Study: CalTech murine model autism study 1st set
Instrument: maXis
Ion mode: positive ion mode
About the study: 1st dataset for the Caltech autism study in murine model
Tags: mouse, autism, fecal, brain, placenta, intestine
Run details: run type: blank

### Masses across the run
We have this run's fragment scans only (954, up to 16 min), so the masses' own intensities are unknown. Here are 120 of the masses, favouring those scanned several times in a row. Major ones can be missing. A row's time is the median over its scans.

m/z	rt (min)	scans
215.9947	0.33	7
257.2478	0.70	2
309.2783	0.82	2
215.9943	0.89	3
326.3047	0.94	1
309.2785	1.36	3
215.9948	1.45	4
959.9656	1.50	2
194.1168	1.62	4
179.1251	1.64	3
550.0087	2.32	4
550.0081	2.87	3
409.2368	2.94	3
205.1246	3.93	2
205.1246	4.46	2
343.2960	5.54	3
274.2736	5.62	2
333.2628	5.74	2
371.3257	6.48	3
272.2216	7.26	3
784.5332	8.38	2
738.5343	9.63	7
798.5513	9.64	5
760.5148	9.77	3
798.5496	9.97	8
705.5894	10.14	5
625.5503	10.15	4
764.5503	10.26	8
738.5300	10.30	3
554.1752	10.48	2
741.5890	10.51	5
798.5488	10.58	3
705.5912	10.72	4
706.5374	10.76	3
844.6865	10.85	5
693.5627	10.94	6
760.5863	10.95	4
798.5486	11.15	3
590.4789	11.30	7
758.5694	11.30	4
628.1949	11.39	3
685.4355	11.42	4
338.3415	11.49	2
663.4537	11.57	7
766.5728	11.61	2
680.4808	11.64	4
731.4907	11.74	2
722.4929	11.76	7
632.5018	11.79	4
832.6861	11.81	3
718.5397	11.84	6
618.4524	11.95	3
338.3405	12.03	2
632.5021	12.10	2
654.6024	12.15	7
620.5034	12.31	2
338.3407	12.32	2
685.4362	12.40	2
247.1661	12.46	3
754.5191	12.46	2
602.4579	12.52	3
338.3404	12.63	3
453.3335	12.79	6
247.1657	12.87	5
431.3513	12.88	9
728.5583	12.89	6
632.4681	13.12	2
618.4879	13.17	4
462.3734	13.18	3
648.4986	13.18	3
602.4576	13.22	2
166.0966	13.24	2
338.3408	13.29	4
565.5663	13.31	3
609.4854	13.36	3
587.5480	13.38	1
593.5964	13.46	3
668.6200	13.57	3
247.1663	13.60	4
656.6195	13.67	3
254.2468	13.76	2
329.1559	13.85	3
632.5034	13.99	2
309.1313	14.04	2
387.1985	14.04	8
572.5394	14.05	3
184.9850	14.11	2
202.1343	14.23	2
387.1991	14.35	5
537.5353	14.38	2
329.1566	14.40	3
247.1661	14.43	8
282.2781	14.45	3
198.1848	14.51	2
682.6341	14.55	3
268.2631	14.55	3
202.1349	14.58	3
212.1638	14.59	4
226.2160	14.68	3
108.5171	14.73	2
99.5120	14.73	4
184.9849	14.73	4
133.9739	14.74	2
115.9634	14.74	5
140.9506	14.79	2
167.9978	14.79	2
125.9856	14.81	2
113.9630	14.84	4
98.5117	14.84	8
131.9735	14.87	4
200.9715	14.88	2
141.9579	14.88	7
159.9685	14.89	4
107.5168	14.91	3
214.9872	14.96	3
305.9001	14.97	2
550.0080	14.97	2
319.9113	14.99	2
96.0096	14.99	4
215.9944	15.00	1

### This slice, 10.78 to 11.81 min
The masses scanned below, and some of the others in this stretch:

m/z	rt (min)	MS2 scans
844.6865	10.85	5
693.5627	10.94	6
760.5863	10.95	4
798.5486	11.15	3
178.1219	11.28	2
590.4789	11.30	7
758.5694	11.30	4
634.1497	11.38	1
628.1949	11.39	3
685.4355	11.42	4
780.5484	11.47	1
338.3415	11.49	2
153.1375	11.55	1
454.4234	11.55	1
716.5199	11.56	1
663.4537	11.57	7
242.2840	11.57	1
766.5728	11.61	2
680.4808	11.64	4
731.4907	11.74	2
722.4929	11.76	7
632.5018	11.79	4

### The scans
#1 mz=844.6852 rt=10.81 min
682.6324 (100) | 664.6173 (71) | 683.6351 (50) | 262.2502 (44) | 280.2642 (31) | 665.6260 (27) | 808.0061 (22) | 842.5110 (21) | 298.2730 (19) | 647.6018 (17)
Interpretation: Likely the lipid HexCer 42:1;O4 (C48H93NO10, [M+H]+). Estimated probability 0.74.
Fragment ions:
  262.2502 = C18H32N+
  280.2642 = C18H34NO+
  298.2730 = C18H36NO2+
  647.6018 = C45H77NO+•
  664.6173 = C42H82NO4+
  682.6324 = C42H84NO5+
  683.6351 = C46H83O3+

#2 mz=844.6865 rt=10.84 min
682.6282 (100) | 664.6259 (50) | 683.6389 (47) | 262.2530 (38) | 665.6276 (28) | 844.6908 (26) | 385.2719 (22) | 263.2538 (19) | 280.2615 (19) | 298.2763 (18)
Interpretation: Likely the lipid HexCer 42:1;O4 (C48H93NO10, [M+H]+). Estimated probability 0.74.
Fragment ions:
  262.2530 = C18H32N+
  280.2615 = C18H34NO+
  385.2719 = C25H37O3+
  664.6259 = C42H82NO4+
  682.6282 = C42H84NO5+
  844.6908 = C48H94NO10+ precursor

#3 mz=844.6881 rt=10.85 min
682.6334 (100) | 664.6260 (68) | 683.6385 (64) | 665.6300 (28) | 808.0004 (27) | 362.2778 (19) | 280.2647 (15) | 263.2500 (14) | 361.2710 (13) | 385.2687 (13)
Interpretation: Likely formula C48H93NO10 ([M+H]+, ion C48H94NO10+). Estimated probability 0.77. Likely class: Sphingolipids.
Fragment ions:
  361.2710 = C23H37O3+
  362.2778 = C23H38O3+•
  664.6260 = C42H82NO4+
  682.6334 = C42H84NO5+

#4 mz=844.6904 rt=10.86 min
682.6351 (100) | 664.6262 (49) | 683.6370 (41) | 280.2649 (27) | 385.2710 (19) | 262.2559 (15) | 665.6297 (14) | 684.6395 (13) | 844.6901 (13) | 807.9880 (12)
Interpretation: Likely formula C48H93NO10 ([M+H]+, ion C48H94NO10+). This scan alone may not settle the call. Estimated probability 0.81.
Fragment ions:
  385.2710 = C25H37O3+
  664.6262 = C42H82NO4+
  682.6351 = C42H84NO5+
  844.6901 = C48H94NO10+ precursor

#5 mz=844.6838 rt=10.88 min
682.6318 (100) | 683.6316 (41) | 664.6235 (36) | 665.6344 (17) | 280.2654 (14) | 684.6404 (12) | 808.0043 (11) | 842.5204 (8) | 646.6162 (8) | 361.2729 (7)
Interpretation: Likely formula C48H93NO10 ([M+H]+, ion C48H94NO10+). Estimated probability 0.87.
Fragment ions:
  361.2729 = C23H37O3+
  664.6235 = C42H82NO4+
  682.6318 = C42H84NO5+
  683.6316 = C46H83O3+
  684.6404 = C46H84O3+•

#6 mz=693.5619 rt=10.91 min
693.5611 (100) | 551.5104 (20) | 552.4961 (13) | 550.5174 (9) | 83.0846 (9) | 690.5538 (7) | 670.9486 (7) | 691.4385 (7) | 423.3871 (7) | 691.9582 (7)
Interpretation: No annotation.

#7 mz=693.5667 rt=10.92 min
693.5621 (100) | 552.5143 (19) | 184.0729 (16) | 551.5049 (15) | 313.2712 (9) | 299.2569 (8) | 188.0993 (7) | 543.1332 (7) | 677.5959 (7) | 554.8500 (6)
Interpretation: Unassigned.

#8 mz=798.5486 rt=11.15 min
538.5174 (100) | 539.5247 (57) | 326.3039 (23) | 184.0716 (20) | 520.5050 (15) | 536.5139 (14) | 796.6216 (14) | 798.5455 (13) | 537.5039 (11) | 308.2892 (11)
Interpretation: Tentatively the lipid PI-Cer 34:0;O3 (C40H80NO12P, [M+H]+). Estimated probability 0.62.
Fragment ions:
  184.0716 = C5H15NO4P+
  326.3039 = C20H40NO2+
  520.5050 = C34H66NO2+
  537.5039 = C38H65O+
  538.5174 = C34H68NO3+
  798.5455 = C40H81NO12P+ precursor

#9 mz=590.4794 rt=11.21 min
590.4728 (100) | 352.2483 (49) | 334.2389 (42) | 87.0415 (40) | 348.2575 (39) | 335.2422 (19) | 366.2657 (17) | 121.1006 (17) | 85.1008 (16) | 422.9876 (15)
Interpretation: No annotation.

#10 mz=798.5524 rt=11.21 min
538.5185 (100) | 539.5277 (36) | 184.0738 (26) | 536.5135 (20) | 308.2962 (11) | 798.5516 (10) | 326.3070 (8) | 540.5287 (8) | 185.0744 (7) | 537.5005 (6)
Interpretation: Tentatively the lipid PI-Cer 34:0;O3 (C40H80NO12P, [M+H]+). This scan alone may not settle the call. Estimated probability 0.64.
Fragment ions:
  537.5005 = C38H65O+
  538.5185 = C34H68NO3+
  798.5516 = C40H81NO12P+ precursor

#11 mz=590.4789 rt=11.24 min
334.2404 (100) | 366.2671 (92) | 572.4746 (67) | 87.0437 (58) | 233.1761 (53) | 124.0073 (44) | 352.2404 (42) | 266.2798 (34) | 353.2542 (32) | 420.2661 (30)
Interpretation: Ion formula probably C33H68NO5S+. This scan alone may not settle the call.

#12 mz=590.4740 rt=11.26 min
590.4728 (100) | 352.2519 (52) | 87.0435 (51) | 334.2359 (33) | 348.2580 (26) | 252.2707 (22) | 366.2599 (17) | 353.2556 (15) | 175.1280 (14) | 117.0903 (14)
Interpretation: Unassigned.

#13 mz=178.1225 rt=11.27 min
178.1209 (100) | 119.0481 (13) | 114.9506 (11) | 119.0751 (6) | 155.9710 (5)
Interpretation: Ion formula C11H16NO+; adduct and structure open.

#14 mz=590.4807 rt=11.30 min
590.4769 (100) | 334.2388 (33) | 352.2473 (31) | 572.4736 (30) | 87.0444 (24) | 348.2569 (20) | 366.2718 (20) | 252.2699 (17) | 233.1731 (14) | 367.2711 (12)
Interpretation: Ion formula probably C33H68NO5S+. This scan alone may not settle the call.

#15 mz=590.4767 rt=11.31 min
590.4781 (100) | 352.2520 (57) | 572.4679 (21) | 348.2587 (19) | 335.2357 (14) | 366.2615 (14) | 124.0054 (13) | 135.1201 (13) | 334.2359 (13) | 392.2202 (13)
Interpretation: Ion formula probably C36H64NO5+. Much of the strong signal is not assigned to this ion.

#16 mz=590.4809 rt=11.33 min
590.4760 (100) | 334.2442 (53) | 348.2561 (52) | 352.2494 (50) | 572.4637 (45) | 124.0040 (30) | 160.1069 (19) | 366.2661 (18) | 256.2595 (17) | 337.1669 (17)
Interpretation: Ion formula probably C33H68NO5S+.

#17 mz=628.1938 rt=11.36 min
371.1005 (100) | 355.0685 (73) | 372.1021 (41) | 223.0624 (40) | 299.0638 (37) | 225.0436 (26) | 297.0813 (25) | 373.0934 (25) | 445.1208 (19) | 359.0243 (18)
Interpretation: Reads as siloxane background ion. This scan alone may not settle the call. Estimated probability 0.93.

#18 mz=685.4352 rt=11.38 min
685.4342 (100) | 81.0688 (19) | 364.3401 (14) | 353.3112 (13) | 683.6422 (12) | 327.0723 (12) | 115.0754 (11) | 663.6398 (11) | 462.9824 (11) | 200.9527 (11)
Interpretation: Ion formula probably C42H63NaO4P+. Another ion of the same compound would help confirm this.

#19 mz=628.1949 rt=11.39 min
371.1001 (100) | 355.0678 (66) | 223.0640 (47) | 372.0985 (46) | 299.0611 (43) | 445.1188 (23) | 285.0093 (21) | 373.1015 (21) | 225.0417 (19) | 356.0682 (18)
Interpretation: Reads as siloxane background ion. This scan alone may not settle the call. Estimated probability 0.93.

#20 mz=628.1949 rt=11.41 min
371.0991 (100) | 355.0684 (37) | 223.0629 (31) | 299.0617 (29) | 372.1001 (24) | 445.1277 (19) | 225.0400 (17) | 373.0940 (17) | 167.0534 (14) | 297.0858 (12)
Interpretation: Reads as siloxane background ion. This scan alone may not settle the call. Estimated probability 0.93.

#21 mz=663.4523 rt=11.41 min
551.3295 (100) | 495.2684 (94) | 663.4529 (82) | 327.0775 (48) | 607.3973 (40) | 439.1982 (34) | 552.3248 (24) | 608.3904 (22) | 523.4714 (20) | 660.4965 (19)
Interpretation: Likely formula C42H63O4P ([M+H]+, ion C42H64O4P+).

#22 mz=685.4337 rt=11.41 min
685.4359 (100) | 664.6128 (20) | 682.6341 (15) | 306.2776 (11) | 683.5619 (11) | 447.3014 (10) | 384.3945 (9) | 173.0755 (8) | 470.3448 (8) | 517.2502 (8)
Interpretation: Ion formula C42H63NaO4P+; adduct and structure open. Another ion of the same compound would help confirm this.

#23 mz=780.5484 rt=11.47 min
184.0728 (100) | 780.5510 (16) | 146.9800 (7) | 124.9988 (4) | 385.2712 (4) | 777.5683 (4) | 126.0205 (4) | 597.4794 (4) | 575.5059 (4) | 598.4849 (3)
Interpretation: Likely formula C44H78NO8P ([M+H]+, ion C44H79NO8P+). Estimated probability 0.86. Likely class: Glycerophospholipids.
Fragment ions:
  124.9988 = C2H6O4P+
  184.0728 = C5H15NO4P+
  780.5510 = C44H79NO8P+ precursor

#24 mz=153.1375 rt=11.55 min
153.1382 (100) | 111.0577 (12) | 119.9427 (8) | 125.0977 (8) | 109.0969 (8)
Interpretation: Ion formula probably C9H17N2+. This scan alone may not settle the call.

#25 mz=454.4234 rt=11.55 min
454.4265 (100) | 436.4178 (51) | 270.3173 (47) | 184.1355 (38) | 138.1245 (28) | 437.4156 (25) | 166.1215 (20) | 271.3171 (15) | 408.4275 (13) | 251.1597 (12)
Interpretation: Ion formula probably C28H56NO3+. This scan alone may not settle the call.

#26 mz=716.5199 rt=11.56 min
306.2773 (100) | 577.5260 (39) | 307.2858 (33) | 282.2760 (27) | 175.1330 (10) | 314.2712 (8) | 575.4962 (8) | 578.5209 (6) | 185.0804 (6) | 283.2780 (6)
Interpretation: Tentatively LNAPE 16:0/N-18:2, CCCCCC=CCC=CCCCCCCCC(=O)NCCOP(=O)(O)OCC(O)COC(=O)CCCCCCCCCCCCCCC or a related isomer (C39H74NO8P, [M+H]+). Estimated probability 0.57. Likely class: Glycerophospholipids.
Candidates for C39H74NO8P [M+H]+, with the chance of each:
  15% LNAPE 16:0/N-18:2, CCCCCC=CCC=CCCCCCCCC(=O)NCCOP(=O)(O)OCC(O)COC(=O)CCCCCCCCCCCCCCC
  6% CCCCCC=CCC=CCCCCCCCC(=O)NCCOP(=O)(O)OCC(COCCCCCCCCCCCCCC)OC(C)=O
  5% CCCCCC=CCC=CCCCCCCCC(=O)NCCOP(=O)(O)OCC(COCCCCCCCCCCC(C)C)OC(=O)CC
  74% something else
Fragment ions:
  175.1330 = C9H19O3+
  185.0804 = C9H13O4+
  282.2760 = C18H36NO+
  306.2773 = C20H36NO+

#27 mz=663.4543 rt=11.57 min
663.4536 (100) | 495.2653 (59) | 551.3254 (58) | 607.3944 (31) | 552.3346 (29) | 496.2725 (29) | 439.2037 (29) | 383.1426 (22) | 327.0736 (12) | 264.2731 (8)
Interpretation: [M+H]+ of C42H63O4P; probably Tris(2,4-di-tert-butylphenyl)phosphate, CC(C)(C)c1ccc(OP(=O)(Oc2ccc(C(C)(C)C)cc2C(C)(C)C)Oc2ccc(C(C)(C)C)cc2C(C)(C)C)c(C(C)(C)C)c1 or a near isomer. Estimated probability 0.72. Likely class: Organic phosphoric acids and derivatives.
Candidates for C42H63O4P [M+H]+, with the chance of each:
  40% Tris(2,4-di-tert-butylphenyl)phosphate, CC(C)(C)c1ccc(OP(=O)(Oc2ccc(C(C)(C)C)cc2C(C)(C)C)Oc2ccc(C(C)(C)C)cc2C(C)(C)C)c(C(C)(C)C)c1
  60% something else
Fragment ions:
  439.2037 = C26H32O4P+
  495.2653 = C30H40O4P+
  496.2725 = C30H41O4P+•
  551.3254 = C34H48O4P+
  552.3346 = C34H49O4P+•
  663.4536 = C42H64O4P+ precursor

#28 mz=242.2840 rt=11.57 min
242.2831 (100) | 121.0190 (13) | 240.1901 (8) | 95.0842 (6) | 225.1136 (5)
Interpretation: Ion formula probably C16H36N+.

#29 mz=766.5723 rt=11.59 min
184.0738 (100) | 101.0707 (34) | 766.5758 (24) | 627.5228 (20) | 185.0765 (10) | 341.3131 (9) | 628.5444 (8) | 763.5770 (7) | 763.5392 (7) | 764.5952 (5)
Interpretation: ether phosphatidylcholine; PC O-36:5; C44H80NO7P; [M+H]+.

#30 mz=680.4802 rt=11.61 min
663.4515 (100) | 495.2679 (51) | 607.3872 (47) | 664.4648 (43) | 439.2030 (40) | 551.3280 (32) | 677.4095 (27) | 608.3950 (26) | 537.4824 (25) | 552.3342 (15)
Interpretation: Appears at about the same time as scan 27, and the two masses fit one molecule, C42H63O4P, as [M+H]+ there and [M+NH4]+ here. Tentatively Tris(2,4-di-tert-butylphenyl)phosphate, CC(C)(C)c1ccc(OP(=O)(Oc2ccc(C(C)(C)C)cc2C(C)(C)C)Oc2ccc(C(C)(C)C)cc2C(C)(C)C)c(C(C)(C)C)c1 or a related isomer (C42H63O4P, [M+NH4]+). Estimated probability 0.57. Likely class: Organic phosphoric acids and derivatives.
Candidates for C42H63O4P [M+NH4]+, with the chance of each:
  43% Tris(2,4-di-tert-butylphenyl)phosphate, CC(C)(C)c1ccc(OP(=O)(Oc2ccc(C(C)(C)C)cc2C(C)(C)C)Oc2ccc(C(C)(C)C)cc2C(C)(C)C)c(C(C)(C)C)c1
  57% something else
Fragment ions:
  439.2030 = C26H32O4P+
  551.3280 = C34H48O4P+
  607.3872 = C38H56O4P+
  608.3950 = C38H57O4P+•
  663.4515 = C42H64O4P+

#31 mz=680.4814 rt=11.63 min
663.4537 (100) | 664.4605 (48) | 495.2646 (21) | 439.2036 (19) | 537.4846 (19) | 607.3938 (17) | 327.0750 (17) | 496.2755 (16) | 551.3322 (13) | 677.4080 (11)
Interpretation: Appears at about the same time as scan 27, and the two masses fit one molecule, C42H63O4P, as [M+H]+ there and [M+NH4]+ here. Without that clue: Tentative formulas, best first: C42H67NO4P+ 0.32. Mass differences fit NH3 to 663.4537.

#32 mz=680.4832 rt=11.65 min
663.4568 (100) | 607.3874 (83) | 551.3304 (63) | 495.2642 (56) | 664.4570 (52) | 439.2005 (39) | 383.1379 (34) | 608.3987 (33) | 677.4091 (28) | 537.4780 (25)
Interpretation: Elutes with scan 27, and the two masses fit one molecule, C42H63O4P, as [M+H]+ there and [M+NH4]+ here. So this ion is probably C42H67NO4P+.
Fragment ions:
  383.1379 = C22H24O4P+
  439.2005 = C26H32O4P+
  495.2642 = C30H40O4P+
  551.3304 = C34H48O4P+
  607.3874 = C38H56O4P+
  608.3987 = C38H57O4P+•
  664.4570 = C42H65O4P+•

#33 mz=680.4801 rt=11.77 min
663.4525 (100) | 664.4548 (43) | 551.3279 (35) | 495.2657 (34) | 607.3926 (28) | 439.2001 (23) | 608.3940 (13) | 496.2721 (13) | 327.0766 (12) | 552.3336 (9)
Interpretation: This mass peaks at the same time as that of scan 27, and the two masses fit one molecule, C42H63O4P, as [M+H]+ there and [M+NH4]+ here. [M+NH4]+ of C42H63O4P; probably Tris(2,4-di-tert-butylphenyl)phosphate, CC(C)(C)c1ccc(OP(=O)(Oc2ccc(C(C)(C)C)cc2C(C)(C)C)Oc2ccc(C(C)(C)C)cc2C(C)(C)C)c(C(C)(C)C)c1 or a near isomer. Estimated probability 0.83. Likely class: Organic phosphoric acids and derivatives.
Candidates for C42H63O4P [M+NH4]+, with the chance of each:
  39% Tris(2,4-di-tert-butylphenyl)phosphate, CC(C)(C)c1ccc(OP(=O)(Oc2ccc(C(C)(C)C)cc2C(C)(C)C)Oc2ccc(C(C)(C)C)cc2C(C)(C)C)c(C(C)(C)C)c1
  61% something else
Fragment ions:
  327.0766 = C18H16O4P+
  439.2001 = C26H32O4P+
  495.2657 = C30H40O4P+
  496.2721 = C30H41O4P+•
  551.3279 = C34H48O4P+
  607.3926 = C38H56O4P+
  663.4525 = C42H64O4P+

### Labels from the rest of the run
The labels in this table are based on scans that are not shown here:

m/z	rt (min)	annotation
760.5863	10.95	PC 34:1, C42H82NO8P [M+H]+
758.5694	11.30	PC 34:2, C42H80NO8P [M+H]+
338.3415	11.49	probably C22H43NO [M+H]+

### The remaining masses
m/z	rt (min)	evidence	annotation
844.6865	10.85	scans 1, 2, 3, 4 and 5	likely HexCer 42:1;O4, C48H93NO10 [M+H]+
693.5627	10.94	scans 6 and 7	unknown
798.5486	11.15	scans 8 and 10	tentatively PI-Cer 34:0;O3, C40H80NO12P [M+H]+
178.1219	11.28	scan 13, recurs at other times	probably C11H16NO+ (perhaps background, or a peak's tail)
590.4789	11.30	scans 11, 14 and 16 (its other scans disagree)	tentatively C33H68NO5S+
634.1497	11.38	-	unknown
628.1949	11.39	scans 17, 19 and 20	probably a siloxane background ion
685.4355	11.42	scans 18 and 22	tentatively C42H63NaO4P+
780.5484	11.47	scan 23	probably C44H78NO8P [M+H]+
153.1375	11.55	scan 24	tentatively C9H17N2+
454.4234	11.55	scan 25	tentatively C28H56NO3+
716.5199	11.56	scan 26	tentatively LNAPE 16:0/N-18:2 or an isomer, C39H74NO8P [M+H]+
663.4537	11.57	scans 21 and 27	likely Tris(2,4-di-tert-butylphenyl)phosphate or an isomer, C42H63O4P [M+H]+, usually a lab contaminant
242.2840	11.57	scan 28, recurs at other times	tentatively C16H36N+ (perhaps background, or a peak's tail)
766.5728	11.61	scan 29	PC O-36:5, C44H80NO7P [M+H]+
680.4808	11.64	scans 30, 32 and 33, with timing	probably [M+NH4]+ of the molecule that gives 663.4537 (likely Tris(2,4-di-tert-butylphenyl)phosphate or an isomer), usually a lab contaminant
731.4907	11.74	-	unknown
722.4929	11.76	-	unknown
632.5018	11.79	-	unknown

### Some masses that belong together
- At 11.57 min, 2 masses probably come from one molecule, likely Tris(2,4-di-tert-butylphenyl)phosphate or an isomer (C42H63O4P), usually a lab contaminant: 663.4537 [M+H]+ and 680.4808 [M+NH4]+.